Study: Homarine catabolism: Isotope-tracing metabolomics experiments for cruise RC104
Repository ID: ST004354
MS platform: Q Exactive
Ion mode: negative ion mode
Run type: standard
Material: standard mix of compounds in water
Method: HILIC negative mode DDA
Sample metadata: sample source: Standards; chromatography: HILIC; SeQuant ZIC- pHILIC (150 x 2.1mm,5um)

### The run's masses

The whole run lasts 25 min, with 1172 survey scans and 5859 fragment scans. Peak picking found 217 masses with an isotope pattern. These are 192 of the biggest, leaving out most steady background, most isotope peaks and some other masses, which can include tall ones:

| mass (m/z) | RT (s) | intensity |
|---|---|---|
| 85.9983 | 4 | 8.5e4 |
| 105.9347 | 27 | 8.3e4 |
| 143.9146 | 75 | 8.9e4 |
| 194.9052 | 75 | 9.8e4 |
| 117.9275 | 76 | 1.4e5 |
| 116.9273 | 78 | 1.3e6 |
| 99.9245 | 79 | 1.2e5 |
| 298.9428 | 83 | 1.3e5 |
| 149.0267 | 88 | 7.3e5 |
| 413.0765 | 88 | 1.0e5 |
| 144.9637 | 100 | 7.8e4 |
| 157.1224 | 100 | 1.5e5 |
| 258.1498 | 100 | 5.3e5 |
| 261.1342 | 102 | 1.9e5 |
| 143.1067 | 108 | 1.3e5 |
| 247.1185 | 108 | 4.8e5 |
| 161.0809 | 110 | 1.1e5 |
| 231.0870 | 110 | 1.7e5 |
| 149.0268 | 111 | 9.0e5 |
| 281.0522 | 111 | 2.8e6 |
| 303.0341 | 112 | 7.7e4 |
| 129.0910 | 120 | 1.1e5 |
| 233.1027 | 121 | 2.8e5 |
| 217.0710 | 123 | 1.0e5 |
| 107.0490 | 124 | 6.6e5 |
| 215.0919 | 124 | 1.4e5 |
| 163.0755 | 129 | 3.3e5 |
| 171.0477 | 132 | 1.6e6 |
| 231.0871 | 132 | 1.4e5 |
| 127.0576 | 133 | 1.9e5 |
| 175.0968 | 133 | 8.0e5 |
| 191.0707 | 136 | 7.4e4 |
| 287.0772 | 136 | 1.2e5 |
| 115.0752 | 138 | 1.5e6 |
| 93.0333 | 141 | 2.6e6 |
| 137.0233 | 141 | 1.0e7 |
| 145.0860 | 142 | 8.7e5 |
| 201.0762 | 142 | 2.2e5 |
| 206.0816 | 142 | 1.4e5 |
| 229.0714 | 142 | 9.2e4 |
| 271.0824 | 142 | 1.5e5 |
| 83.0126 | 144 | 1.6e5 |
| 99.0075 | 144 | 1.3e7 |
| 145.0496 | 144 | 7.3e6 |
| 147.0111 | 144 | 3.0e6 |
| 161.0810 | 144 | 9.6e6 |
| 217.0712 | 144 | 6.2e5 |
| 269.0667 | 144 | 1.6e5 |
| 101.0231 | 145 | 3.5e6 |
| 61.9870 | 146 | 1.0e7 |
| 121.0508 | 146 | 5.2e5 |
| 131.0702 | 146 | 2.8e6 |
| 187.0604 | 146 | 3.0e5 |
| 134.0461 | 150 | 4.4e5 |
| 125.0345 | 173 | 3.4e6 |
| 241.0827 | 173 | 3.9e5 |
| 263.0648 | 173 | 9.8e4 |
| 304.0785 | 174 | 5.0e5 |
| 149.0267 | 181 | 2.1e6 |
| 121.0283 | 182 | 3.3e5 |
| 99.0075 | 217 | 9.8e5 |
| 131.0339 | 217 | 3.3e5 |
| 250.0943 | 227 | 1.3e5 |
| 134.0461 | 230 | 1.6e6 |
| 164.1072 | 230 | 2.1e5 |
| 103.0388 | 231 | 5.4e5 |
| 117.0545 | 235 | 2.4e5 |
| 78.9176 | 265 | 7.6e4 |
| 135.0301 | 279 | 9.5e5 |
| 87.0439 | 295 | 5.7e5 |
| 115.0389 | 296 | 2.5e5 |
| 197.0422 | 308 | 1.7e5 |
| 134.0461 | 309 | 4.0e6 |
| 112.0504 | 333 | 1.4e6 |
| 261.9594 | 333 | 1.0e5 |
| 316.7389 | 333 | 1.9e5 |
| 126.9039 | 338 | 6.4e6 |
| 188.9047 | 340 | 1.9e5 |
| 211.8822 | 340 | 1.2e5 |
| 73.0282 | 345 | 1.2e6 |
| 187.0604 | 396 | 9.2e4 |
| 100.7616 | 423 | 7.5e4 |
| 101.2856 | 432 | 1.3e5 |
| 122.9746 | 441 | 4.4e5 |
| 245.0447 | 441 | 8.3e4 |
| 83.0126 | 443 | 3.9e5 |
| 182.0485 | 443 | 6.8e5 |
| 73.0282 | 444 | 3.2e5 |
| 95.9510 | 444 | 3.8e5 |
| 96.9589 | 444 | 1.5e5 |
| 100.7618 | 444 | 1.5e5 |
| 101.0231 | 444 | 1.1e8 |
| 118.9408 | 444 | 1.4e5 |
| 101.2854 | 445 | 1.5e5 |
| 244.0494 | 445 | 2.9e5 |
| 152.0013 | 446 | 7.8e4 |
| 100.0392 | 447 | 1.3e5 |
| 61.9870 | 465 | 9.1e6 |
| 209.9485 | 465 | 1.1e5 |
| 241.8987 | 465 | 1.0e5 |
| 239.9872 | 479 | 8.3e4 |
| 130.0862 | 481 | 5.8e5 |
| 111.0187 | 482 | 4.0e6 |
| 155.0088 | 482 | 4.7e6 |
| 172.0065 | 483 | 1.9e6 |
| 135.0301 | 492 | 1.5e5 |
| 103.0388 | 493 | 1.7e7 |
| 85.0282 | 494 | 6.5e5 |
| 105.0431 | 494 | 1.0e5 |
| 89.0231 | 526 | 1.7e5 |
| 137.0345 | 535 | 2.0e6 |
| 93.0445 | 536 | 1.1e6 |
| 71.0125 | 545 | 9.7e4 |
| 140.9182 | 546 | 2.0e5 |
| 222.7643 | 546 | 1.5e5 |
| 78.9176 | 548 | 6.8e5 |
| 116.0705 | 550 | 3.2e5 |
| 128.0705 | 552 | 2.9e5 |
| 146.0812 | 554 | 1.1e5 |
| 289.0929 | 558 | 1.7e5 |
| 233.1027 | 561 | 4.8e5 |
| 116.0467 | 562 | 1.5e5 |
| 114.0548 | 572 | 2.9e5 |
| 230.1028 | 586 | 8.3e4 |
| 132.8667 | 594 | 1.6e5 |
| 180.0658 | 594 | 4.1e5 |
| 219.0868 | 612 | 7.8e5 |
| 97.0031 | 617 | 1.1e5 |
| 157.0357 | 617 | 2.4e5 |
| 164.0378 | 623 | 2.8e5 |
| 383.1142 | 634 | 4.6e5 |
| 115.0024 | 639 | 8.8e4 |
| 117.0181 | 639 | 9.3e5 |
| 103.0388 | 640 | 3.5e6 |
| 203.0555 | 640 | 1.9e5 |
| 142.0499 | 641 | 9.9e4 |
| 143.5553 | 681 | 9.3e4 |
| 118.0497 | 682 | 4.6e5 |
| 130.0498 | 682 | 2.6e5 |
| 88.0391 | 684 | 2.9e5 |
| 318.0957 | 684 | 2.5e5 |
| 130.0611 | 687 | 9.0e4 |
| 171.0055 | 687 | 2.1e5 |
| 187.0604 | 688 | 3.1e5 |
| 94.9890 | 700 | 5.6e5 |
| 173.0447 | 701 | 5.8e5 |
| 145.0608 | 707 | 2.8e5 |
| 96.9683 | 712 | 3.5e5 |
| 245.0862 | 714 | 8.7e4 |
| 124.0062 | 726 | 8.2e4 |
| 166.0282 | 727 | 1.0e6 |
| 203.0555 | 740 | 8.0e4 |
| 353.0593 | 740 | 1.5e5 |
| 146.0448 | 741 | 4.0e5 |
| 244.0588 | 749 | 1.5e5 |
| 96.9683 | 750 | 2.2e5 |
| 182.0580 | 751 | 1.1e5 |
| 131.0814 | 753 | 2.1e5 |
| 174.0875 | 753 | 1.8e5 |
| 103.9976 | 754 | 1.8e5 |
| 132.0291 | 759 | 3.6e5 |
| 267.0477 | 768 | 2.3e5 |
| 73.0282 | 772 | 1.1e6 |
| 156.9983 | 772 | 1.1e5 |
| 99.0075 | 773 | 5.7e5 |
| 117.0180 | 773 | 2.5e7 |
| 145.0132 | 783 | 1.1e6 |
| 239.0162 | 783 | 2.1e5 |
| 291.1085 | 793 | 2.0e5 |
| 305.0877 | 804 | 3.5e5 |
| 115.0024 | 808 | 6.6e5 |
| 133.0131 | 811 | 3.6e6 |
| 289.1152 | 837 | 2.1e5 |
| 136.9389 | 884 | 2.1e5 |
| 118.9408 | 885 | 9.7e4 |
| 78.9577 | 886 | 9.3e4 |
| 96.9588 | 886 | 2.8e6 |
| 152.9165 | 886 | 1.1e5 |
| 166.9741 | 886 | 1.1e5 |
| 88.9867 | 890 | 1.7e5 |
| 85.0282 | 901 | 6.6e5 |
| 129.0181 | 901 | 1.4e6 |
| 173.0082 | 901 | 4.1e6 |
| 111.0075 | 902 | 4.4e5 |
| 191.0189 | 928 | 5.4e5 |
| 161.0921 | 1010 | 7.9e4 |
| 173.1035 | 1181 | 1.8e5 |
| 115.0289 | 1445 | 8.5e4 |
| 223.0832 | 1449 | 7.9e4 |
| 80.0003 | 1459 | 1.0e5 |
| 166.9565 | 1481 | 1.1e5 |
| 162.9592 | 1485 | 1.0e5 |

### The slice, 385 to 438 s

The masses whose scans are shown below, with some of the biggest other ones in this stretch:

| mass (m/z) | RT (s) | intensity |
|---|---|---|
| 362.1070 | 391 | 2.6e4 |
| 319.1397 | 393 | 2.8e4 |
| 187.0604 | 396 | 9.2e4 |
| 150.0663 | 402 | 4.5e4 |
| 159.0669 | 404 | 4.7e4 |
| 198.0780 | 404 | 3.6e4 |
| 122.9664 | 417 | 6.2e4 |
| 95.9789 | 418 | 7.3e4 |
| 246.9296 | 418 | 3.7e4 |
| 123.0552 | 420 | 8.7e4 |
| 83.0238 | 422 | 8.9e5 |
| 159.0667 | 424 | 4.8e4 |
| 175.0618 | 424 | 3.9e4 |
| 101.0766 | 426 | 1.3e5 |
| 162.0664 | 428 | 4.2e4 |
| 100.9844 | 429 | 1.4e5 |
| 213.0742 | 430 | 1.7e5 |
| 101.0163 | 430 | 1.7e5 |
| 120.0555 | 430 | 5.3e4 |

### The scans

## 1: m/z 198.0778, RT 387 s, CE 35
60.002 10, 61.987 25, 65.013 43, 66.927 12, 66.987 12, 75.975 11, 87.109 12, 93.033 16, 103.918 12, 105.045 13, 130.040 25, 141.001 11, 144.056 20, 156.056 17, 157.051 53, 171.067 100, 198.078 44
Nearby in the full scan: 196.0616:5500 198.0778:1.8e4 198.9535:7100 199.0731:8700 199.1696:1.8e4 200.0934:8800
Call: Ion formula C10H8N5-; adduct and structure open. Estimated probability 1.00.
Peaks: 65.013 C3HN2-; 93.033 C4H3N3-•; 105.045 C6H5N2- (C4H3N3 lost); 130.040 C7H4N3- (C3H4N2 lost); 144.056 C8H6N3- (C2H2N2 lost); 156.056 C9H6N3- (CH2N2 lost); 157.051 C8H5N4- (C2H3N lost); 171.067 C9H7N4- (HCN lost); 198.078 C10H8N5- precursor

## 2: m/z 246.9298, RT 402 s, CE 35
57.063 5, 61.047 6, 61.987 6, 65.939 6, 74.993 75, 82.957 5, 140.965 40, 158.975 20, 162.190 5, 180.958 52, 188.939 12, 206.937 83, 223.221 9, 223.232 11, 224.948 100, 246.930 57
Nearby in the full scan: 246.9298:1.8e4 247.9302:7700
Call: Likely inorganic or metal-containing ion. Estimated probability 0.80.

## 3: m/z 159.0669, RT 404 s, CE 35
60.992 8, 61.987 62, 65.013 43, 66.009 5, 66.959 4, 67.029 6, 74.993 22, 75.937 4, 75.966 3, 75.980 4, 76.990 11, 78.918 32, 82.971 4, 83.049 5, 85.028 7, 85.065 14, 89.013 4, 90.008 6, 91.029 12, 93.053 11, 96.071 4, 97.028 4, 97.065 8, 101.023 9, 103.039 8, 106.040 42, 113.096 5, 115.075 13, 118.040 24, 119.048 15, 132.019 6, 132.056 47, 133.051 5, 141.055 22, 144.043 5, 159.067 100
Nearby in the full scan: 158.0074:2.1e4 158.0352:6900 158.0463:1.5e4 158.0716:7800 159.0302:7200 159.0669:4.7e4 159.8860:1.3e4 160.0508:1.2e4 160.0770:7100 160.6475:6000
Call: Ion formula C8H7N4-; adduct and structure open.

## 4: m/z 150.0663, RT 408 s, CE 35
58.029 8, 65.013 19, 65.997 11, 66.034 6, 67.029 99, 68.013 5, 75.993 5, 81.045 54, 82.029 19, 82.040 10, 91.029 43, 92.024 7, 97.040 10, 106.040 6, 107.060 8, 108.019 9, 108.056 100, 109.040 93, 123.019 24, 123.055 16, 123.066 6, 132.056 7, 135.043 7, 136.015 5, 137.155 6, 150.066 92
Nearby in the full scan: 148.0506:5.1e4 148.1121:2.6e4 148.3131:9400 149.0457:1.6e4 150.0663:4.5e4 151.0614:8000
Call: Neutral losses: HCN to 123.055, C2H2O to 108.056. Formula candidates: C7H8N3O- 0.73. If right, neutral C7H9N3O, [M-H]-. Assuming C7H8N3O-: assigned ions: 132.056 C7H6N3-, 123.055 C6H7N2O-, 109.040 C5H5N2O-, 108.056 C5H6N3-, 108.019 C4H2N3O-, 107.060 C6H7N2-, 106.040 C5H4N3-, 97.040 C4H5N2O-, 92.024 C4H2N3-, 91.029 C5H3N2-, 82.040 C3H4N3-, 82.029 C4H4NO-, 81.045 C4H5N2-, 68.013 C3H2NO-, 67.029 C3H3N2-, 66.034 C4H4N-, 65.997 C3NO-, 65.013 C3HN2-, 58.029 C2H4NO-. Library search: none.

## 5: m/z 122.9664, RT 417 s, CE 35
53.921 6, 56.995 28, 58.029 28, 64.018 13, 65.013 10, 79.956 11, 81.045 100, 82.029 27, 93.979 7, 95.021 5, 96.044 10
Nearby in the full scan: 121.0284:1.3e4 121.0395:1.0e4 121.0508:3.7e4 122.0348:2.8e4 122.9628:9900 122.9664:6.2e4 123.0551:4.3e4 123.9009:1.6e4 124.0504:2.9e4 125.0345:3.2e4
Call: Formula: undetermined. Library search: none.

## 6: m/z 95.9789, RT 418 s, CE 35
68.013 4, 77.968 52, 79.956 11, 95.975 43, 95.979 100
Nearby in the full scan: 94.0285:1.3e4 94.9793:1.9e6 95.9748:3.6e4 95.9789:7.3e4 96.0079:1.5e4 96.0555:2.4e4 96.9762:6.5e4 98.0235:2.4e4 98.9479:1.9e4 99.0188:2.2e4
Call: Likely inorganic or metal-containing ion. Estimated probability 0.80. The spectrum may be mixed.

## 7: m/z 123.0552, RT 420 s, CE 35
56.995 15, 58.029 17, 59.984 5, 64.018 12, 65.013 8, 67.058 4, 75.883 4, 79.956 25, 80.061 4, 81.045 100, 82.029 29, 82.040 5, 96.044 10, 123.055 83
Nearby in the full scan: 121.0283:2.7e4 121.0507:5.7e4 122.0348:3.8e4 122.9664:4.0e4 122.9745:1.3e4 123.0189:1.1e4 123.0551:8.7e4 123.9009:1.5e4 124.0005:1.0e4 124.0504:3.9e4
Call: Likely formula C6H8N2O ([M-H]-, ion C6H7N2O-). A better scan would help confirm this. Estimated probability 0.79.
Peaks: 58.029 C2H4NO- (C4H3N lost); 64.018 C4H2N- (C2H5NO lost); 65.013 C3HN2- (C3H6O lost); 81.045 C4H5N2- (C2H2O lost); 82.029 C4H4NO- (C2H3N lost); 96.044 C5H6NO- (HCN lost); 123.055 C6H7N2O- precursor

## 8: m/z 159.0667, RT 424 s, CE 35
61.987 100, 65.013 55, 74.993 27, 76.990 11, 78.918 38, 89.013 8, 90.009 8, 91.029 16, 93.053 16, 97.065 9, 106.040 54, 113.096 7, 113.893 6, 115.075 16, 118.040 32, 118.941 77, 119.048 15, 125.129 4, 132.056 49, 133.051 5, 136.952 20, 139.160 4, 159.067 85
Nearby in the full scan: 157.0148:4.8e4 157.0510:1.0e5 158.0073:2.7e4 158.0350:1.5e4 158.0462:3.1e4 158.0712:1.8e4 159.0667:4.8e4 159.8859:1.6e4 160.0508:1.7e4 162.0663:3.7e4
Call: Neutral losses: HCN to 132.056, CO2 to 115.075. Small ions: 91.029 C5H3N2-. Formula: undetermined. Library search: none.

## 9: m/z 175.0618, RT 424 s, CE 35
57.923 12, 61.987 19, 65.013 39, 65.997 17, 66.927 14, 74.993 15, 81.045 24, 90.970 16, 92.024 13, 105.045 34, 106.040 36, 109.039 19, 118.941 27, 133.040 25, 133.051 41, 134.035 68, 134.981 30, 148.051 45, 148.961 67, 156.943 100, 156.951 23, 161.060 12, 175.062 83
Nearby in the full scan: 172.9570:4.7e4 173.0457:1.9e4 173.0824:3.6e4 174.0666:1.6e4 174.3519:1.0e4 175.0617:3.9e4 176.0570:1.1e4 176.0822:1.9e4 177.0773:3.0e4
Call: Neutral losses: HCN to 148.051, C2H2O to 133.051. Small ions: 105.045 C6H5N2-, 81.045 C4H5N2-. Formula: undetermined. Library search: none.

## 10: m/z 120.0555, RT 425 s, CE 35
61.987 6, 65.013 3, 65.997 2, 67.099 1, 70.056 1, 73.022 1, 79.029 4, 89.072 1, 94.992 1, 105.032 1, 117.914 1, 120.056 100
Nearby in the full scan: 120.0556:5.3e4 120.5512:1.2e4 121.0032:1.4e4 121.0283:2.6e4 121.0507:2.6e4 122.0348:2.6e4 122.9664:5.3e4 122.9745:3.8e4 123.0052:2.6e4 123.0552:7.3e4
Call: Small ions: 79.029 C4H3N2-. Formula: undetermined. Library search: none.

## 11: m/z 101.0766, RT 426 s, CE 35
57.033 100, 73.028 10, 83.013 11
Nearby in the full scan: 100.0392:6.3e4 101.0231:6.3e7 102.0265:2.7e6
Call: Formula: undetermined. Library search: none. The spectrum may be mixed.

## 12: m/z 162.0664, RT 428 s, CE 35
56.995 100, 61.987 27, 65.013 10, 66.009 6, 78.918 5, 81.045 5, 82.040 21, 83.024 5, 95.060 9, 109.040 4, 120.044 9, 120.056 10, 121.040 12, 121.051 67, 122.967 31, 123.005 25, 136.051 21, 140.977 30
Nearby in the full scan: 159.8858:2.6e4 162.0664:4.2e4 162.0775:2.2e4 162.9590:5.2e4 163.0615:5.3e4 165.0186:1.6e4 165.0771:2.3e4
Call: Neutral losses: C2H2O to 120.056. Small ions: 95.060 C5H7N2-, 81.045 C4H5N2-. Formula: undetermined. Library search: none.

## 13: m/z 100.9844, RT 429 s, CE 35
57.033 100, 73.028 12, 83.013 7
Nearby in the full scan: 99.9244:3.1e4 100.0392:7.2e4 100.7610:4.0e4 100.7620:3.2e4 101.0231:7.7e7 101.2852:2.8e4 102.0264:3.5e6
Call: Formula: undetermined. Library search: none. The spectrum may be mixed.

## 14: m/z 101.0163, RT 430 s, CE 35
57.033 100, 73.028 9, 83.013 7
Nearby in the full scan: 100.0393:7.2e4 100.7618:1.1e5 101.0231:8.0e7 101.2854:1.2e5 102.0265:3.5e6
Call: Formula: undetermined. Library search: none. The spectrum may be mixed.

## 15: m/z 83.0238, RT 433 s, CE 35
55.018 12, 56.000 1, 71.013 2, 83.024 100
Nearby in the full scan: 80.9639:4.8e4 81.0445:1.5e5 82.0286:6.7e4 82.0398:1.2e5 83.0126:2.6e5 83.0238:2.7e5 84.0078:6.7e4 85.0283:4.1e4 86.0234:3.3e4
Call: Likely formula C3H4N2O ([M-H]-, ion C3H3N2O-).

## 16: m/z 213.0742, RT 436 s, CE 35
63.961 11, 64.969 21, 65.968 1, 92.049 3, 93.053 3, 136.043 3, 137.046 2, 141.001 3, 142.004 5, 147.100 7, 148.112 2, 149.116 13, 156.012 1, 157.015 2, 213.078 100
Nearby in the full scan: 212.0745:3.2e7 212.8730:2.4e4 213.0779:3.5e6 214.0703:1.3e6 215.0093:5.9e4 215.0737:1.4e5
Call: Small ions: 92.049 C6H6N-. Formula: undetermined. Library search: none. The spectrum may be mixed.

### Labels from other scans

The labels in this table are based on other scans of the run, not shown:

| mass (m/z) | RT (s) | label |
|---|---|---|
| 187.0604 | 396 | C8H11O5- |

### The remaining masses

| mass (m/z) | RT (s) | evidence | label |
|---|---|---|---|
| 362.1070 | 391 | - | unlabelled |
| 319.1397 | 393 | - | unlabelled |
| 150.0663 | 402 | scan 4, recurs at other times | unlabelled (perhaps background, or a peak's tail) |
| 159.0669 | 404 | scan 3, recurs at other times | probably C8H7N4- (perhaps background, or a peak's tail) |
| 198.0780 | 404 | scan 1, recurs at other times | C10H8N5- (perhaps background, or a peak's tail) |
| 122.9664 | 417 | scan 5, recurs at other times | unlabelled (perhaps background, or a peak's tail) |
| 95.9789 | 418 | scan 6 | probably an inorganic or metal-containing ion |
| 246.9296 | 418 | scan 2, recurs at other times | probably an inorganic or metal-containing ion (perhaps background, or a peak's tail) |
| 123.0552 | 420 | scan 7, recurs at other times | probably C6H8N2O [M-H]- (perhaps background, or a peak's tail) |
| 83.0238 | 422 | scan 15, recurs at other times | probably C3H4N2O [M-H]- (perhaps background, or a peak's tail) |
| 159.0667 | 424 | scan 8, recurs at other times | unlabelled (perhaps background, or a peak's tail) |
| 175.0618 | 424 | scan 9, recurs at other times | unlabelled (perhaps background, or a peak's tail) |
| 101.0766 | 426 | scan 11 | unlabelled |
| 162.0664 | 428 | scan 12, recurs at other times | unlabelled (perhaps background, or a peak's tail) |
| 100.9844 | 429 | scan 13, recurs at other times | unlabelled (perhaps background, or a peak's tail) |
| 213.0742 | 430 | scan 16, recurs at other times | unlabelled (perhaps background, or a peak's tail) |
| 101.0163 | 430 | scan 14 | unlabelled |
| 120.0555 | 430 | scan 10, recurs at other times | unlabelled (perhaps background, or a peak's tail) |